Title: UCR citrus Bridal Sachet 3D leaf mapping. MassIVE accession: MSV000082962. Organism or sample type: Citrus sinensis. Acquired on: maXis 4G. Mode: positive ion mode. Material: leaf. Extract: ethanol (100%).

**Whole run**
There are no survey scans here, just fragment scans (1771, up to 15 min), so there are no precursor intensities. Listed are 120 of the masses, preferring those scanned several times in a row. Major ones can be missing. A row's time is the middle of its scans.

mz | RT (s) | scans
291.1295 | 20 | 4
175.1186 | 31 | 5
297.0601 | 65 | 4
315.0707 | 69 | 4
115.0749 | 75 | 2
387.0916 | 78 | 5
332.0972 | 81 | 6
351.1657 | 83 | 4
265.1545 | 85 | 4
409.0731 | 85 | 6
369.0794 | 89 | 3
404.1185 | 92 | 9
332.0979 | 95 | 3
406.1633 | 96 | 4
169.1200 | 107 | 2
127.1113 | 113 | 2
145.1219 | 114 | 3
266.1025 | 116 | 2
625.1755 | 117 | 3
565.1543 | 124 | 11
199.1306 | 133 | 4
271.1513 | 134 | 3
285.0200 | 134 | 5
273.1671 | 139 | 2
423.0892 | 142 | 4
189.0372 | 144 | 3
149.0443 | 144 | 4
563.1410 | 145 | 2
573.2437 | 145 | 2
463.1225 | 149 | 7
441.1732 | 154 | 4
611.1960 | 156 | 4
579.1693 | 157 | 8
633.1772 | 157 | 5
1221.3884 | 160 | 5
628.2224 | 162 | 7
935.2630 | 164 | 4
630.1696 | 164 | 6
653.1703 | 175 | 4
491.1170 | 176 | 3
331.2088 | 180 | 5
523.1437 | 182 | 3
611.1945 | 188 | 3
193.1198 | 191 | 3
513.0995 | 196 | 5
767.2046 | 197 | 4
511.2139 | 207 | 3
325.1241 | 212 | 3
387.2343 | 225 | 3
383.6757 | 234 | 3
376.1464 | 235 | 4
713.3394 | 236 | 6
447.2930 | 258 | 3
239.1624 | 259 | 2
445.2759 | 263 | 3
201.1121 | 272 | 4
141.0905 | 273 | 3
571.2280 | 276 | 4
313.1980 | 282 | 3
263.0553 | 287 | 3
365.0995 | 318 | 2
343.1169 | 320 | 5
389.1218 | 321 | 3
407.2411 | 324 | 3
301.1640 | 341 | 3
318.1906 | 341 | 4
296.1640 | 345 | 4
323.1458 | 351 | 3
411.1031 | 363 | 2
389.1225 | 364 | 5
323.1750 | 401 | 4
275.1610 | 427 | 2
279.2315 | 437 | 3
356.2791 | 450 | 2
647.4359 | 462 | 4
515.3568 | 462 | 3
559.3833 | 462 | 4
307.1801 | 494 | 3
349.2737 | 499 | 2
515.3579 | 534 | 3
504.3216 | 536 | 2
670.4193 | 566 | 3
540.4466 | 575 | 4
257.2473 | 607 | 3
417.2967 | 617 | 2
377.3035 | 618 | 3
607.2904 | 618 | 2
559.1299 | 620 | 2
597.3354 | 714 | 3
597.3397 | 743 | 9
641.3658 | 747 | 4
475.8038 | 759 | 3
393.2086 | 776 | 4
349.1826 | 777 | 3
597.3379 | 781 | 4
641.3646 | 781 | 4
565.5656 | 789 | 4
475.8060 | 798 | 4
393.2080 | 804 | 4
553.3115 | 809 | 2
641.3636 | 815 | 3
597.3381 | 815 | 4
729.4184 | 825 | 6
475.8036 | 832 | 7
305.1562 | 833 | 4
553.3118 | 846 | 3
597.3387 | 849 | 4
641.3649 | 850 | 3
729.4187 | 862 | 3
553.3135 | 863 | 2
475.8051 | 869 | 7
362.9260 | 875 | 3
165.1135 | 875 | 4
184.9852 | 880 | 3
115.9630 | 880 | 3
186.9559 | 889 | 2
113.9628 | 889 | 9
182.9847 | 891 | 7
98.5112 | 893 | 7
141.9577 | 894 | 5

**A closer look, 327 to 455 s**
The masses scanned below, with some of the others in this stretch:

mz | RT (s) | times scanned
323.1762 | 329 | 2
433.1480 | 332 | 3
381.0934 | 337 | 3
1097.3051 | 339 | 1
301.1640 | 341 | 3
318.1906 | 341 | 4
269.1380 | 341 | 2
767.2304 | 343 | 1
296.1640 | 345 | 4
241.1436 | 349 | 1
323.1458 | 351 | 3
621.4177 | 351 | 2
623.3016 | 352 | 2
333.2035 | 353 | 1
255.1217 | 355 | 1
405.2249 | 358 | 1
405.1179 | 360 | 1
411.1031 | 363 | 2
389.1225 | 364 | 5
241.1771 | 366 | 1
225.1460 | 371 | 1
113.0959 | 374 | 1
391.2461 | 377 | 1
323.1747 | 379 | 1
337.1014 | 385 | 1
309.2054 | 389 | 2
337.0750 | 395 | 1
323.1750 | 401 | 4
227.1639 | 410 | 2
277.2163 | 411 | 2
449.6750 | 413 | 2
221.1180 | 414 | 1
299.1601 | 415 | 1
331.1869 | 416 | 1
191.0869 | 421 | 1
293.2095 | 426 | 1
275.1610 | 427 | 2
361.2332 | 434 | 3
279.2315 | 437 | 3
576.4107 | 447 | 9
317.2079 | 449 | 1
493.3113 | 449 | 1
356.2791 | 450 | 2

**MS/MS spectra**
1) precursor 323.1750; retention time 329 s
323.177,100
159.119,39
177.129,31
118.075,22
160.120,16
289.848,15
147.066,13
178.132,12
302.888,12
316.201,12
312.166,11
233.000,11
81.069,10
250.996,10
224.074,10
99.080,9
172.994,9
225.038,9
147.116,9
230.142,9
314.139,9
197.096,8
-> Ion formula probably C20H23N2O2+. This scan alone may not settle the call.

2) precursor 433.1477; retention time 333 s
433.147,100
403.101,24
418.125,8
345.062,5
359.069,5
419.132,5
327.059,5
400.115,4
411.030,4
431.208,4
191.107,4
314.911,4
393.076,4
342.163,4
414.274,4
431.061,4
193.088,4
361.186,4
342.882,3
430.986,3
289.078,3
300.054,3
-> Composition C22H25O9+; not identified further. This scan alone may not settle the call.

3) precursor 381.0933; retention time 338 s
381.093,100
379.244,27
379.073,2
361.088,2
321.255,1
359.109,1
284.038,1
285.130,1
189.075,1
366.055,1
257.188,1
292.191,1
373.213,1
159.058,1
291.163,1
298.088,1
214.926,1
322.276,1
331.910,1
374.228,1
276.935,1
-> Ion formula probably C19H18NaO7+. This scan alone may not settle the call.

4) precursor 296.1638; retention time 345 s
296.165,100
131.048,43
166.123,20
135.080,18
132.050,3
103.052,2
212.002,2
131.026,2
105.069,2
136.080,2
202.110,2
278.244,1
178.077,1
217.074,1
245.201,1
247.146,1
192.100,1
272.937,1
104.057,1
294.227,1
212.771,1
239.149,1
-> Likely Herclavine, COc1ccc(CCN(C)C(=O)C=Cc2ccccc2)cc1 (C19H21NO2, [M+H]+). Confidence 0.74. Class: Cinnamic acids and derivatives.
Peak formulas, by exact mass: 131.048 C9H7O+; 135.080 C9H11O+; 166.123 C10H16NO+; 296.165 precursor
Ranked candidates for C19H21NO2 [M+H]+: 0.74 Herclavine, COc1ccc(CCN(C)C(=O)C=Cc2ccccc2)cc1; 0.26 not listed

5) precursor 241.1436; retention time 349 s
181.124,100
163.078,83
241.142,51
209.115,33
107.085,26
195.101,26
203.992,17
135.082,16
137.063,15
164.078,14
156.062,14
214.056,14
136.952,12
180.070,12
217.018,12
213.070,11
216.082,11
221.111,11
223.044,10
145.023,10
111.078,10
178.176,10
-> Ion formula probably C13H21O4+. This scan alone may not settle the call. Some main peaks are unassigned, so the spectrum may be mixed.

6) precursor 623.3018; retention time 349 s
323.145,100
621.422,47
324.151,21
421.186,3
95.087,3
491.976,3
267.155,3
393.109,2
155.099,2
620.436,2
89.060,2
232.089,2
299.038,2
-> Ion formula probably C30H48NaO12+. Confidence 0.52.

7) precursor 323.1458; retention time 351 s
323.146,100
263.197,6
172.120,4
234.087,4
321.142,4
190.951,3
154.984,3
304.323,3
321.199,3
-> Composition C15H24NaO6+; not identified further. Another ion of the same compound would help confirm this.

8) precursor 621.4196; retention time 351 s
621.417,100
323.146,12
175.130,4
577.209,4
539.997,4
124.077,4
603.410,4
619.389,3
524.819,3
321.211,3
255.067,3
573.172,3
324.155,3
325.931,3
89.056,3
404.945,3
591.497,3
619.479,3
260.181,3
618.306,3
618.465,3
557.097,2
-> Ion formula probably C30H62NaO11+. Another ion of the same compound would help confirm this.

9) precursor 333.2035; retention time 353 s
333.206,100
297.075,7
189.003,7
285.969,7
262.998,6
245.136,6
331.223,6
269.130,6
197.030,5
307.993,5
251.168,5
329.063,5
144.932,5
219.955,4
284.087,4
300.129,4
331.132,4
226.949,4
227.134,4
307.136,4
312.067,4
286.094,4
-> Ion formula probably C20H29O4+. This scan alone may not settle the call.

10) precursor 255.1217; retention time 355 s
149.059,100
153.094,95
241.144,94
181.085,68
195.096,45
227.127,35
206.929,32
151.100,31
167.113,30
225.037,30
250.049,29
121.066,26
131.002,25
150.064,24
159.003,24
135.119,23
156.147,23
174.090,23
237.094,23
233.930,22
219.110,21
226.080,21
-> Ion formula probably C13H19O5+. This scan alone may not settle the call. Some main peaks are unassigned, so the spectrum may be mixed.

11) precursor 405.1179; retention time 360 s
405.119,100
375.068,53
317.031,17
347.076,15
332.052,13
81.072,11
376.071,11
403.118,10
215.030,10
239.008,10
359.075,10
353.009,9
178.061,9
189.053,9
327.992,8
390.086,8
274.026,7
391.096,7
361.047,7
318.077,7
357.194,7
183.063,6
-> Likely formula C20H20O9 ([M+H]+, ion C20H21O9+). Confidence 0.76. Class: Flavonoids.
Peak formulas, by exact mass: 183.063 C9H11O4+; 189.053 C11H9O3+; 317.031 C15H9O8+; 347.076 C17H15O8+; 359.075 C18H15O8+; 375.068 C18H15O9+; 405.119 precursor

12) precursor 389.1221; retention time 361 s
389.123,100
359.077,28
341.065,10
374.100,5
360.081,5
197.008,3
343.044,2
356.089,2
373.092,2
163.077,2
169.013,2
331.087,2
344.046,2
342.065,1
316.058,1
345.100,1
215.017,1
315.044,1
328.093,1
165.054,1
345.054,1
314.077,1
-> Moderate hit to 5-Demethylnobiletin, COc1ccc(-c2cc(=O)c3c(O)c(OC)c(OC)c(OC)c3o2)cc1OC; C20H20O8 as [M+H]+. The formula is firmer than the structure. Belongs to Flavonoids.
Peak formulas, by exact mass: 165.054 C9H9O3+; 169.013 C7H5O5+; 197.008 C8H5O6+; 215.017 C8H7O7+; 341.065 C18H13O7+; 359.077 C18H15O8+; 373.092 C19H17O8+; 389.123 precursor

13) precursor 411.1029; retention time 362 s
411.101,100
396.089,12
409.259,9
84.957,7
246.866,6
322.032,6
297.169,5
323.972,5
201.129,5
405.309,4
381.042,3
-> Comes out with scan 12, and together they fit one molecule, C20H20O8, as [M+H]+ there and [M+Na]+ here. The ion is then C20H20NaO8+.

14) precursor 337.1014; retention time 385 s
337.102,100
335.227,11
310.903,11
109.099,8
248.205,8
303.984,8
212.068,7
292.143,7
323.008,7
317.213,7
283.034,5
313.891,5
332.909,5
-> Ion formula probably C18H18NaO5+. Another ion of the same compound would help confirm this.

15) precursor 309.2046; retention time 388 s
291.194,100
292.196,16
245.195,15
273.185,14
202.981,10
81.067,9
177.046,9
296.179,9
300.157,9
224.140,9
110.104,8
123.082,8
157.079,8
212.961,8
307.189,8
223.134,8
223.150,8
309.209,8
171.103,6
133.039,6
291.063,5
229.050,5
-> Likely formula C18H28O4 ([M+H]+, ion C18H29O4+). This scan alone may not settle the call. Confidence 0.76.
Peak formulas, by exact mass: 223.134 C13H19O3+; 273.185 C18H25O2+; 291.194 C18H27O3+

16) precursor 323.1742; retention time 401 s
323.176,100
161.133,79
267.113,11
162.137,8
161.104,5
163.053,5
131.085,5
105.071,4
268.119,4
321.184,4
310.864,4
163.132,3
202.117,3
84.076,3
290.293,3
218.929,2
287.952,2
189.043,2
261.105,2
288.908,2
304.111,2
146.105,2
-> Likely formula C20H22N2O2 ([M+H]+, ion C20H23N2O2+). This scan alone may not settle the call. Confidence 0.89.
Peak formulas, by exact mass: 131.085 C10H11+; 161.133 C12H17+; 163.053 C13H7+; 267.113 C16H15N2O2+; 323.176 precursor

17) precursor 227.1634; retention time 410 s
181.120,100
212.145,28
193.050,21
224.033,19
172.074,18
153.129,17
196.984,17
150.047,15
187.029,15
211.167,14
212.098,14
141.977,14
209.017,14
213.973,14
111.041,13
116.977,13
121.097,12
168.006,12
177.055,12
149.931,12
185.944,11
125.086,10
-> Ion formula probably C13H23O3+. This scan alone may not settle the call. Some main peaks are unassigned, so the spectrum may be mixed.

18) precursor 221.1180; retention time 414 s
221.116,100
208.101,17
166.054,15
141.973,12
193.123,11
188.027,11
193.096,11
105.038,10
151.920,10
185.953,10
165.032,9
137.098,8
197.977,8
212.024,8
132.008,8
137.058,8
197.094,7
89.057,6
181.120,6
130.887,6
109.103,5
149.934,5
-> Ion formula probably C13H17O3+. This scan alone may not settle the call.

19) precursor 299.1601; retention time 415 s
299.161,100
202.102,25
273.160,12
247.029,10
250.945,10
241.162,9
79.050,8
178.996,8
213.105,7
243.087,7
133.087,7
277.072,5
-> Composition C17H24NaO3+; not identified further. Another ion of the same compound would help confirm this.

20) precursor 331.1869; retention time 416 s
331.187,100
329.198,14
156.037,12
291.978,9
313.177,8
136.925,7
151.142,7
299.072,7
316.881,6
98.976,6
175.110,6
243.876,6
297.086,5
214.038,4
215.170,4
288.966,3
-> Ion formula probably C20H27O4+. This scan alone may not settle the call.

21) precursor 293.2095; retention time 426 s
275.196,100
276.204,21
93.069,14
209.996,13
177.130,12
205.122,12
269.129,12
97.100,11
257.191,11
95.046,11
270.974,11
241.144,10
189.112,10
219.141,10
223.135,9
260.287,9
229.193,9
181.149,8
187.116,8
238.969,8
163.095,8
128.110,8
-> Ion formula probably C18H29O3+.

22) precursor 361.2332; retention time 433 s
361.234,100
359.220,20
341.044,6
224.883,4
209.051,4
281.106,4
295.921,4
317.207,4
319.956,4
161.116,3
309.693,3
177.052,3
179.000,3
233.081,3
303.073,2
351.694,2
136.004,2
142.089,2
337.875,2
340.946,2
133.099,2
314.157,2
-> Ion formula probably C20H34NaO4+. This scan alone may not settle the call.

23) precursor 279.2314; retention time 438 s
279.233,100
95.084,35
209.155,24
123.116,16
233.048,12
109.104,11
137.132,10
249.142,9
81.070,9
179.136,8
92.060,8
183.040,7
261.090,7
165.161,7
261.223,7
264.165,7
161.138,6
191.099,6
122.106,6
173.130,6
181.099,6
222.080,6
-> Composition C18H31O2+; not identified further.

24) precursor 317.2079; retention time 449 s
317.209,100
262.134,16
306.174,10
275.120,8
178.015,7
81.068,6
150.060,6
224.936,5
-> Composition C18H30NaO3+; not identified further. Another ion of the same compound would help confirm this.

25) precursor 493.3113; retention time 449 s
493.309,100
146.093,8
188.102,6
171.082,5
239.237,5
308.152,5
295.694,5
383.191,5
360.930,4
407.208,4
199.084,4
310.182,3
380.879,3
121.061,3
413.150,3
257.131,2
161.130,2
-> Ion formula probably C26H46NaO7+. Another ion of the same compound would help confirm this.

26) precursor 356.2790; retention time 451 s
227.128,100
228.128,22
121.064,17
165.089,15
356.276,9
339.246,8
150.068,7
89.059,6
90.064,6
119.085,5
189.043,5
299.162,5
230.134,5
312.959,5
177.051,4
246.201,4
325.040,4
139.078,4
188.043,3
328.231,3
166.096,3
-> Ion formula probably C20H38NO4+. This scan alone may not settle the call. Confidence 0.83.
Peak formulas, by exact mass: 119.085 C9H11+; 121.064 C8H9O+; 165.089 C10H13O2+; 227.128 C12H19O4+; 356.276 precursor

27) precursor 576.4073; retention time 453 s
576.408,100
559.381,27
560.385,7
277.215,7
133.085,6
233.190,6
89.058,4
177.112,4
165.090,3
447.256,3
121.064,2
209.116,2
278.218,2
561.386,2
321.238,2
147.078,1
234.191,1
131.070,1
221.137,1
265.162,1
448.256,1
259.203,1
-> Likely Anapoe-X-114, CC(C)(C)CC(C)(C)c1ccc(OCCOCCOCCOCCOCCOCCOCCOCCO)cc1 (C30H54O9, [M+NH4]+). Confidence 0.75. Class: Benzene and substituted derivatives.
Peak formulas, by exact mass: 89.058 C4H9O2+; 121.064 C8H9O+; 133.085 C6H13O3+; 165.090 C10H13O2+; 177.112 C8H17O4+; 209.116 C12H17O3+; 233.190 C16H25O+; 277.215 C18H29O2+; 447.256 C22H39O9+; 559.381 C30H55O9+; 576.408 precursor
Ranked candidates for C30H54O9 [M+NH4]+: 0.75 Anapoe-X-114, CC(C)(C)CC(C)(C)c1ccc(OCCOCCOCCOCCOCCOCCOCCOCCO)cc1; 0.04 CCCCCCCCc1ccc(OCCOCCOCCOCCOCCOCCOCCOCCO)cc1; 0.21 not listed

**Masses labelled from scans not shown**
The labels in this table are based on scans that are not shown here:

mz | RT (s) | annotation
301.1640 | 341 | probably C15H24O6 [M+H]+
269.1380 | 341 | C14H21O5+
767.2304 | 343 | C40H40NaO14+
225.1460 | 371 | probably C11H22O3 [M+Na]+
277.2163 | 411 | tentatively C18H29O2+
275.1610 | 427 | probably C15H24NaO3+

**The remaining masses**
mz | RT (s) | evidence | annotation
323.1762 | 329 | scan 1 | tentatively C20H23N2O2+
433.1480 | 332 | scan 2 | probably C22H25O9+
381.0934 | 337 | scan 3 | tentatively C19H18NaO7+
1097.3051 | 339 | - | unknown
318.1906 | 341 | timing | probably [M+NH4]+ of the molecule that gives 301.1640 (C15H24O6)
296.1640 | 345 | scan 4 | likely Herclavine, C19H21NO2 [M+H]+
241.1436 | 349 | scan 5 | tentatively C13H21O4+ (the spectrum may be mixed)
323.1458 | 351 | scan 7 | probably C15H24NaO6+
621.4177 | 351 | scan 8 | tentatively C30H62NaO11+
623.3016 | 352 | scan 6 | tentatively C30H48NaO12+
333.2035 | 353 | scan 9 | tentatively C20H29O4+
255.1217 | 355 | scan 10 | tentatively C13H19O5+ (the spectrum may be mixed)
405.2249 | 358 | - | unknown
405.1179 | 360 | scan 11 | probably C20H20O9 [M+H]+
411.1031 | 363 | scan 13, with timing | probably [M+Na]+ of the molecule that gives 389.1225 (tentatively 5-Demethylnobiletin or an isomer)
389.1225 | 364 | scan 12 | tentatively 5-Demethylnobiletin or an isomer, C20H20O8 [M+H]+
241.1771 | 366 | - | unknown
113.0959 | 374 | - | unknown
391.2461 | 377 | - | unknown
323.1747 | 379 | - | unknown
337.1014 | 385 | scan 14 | tentatively C18H18NaO5+
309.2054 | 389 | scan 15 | probably C18H28O4 [M+H]+
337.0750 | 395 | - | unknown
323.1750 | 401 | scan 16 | probably C20H22N2O2 [M+H]+
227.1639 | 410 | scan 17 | tentatively C13H23O3+ (the spectrum may be mixed)
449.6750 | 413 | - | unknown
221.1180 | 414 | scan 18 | tentatively C13H17O3+
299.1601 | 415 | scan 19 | probably C17H24NaO3+
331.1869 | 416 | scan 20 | tentatively C20H27O4+
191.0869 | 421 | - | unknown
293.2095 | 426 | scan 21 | tentatively C18H29O3+
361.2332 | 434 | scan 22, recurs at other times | tentatively C20H34NaO4+ (perhaps background, or a peak's tail)
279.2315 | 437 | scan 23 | probably C18H31O2+
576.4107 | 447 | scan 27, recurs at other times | likely Anapoe-X-114, C30H54O9 [M+NH4]+, usually a lab contaminant (perhaps background, or a peak's tail)
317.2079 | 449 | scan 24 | probably C18H30NaO3+
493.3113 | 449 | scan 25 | tentatively C26H46NaO7+
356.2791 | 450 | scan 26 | tentatively C20H38NO4+

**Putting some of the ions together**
- At 341 s, 2 masses probably come from one molecule, C15H24O6: 301.1640 [M+H]+ and 318.1906 [M+NH4]+.
- At 364 s, 2 masses probably come from one molecule, tentatively 5-Demethylnobiletin or an isomer (C20H20O8): 389.1225 [M+H]+ and 411.1031 [M+Na]+.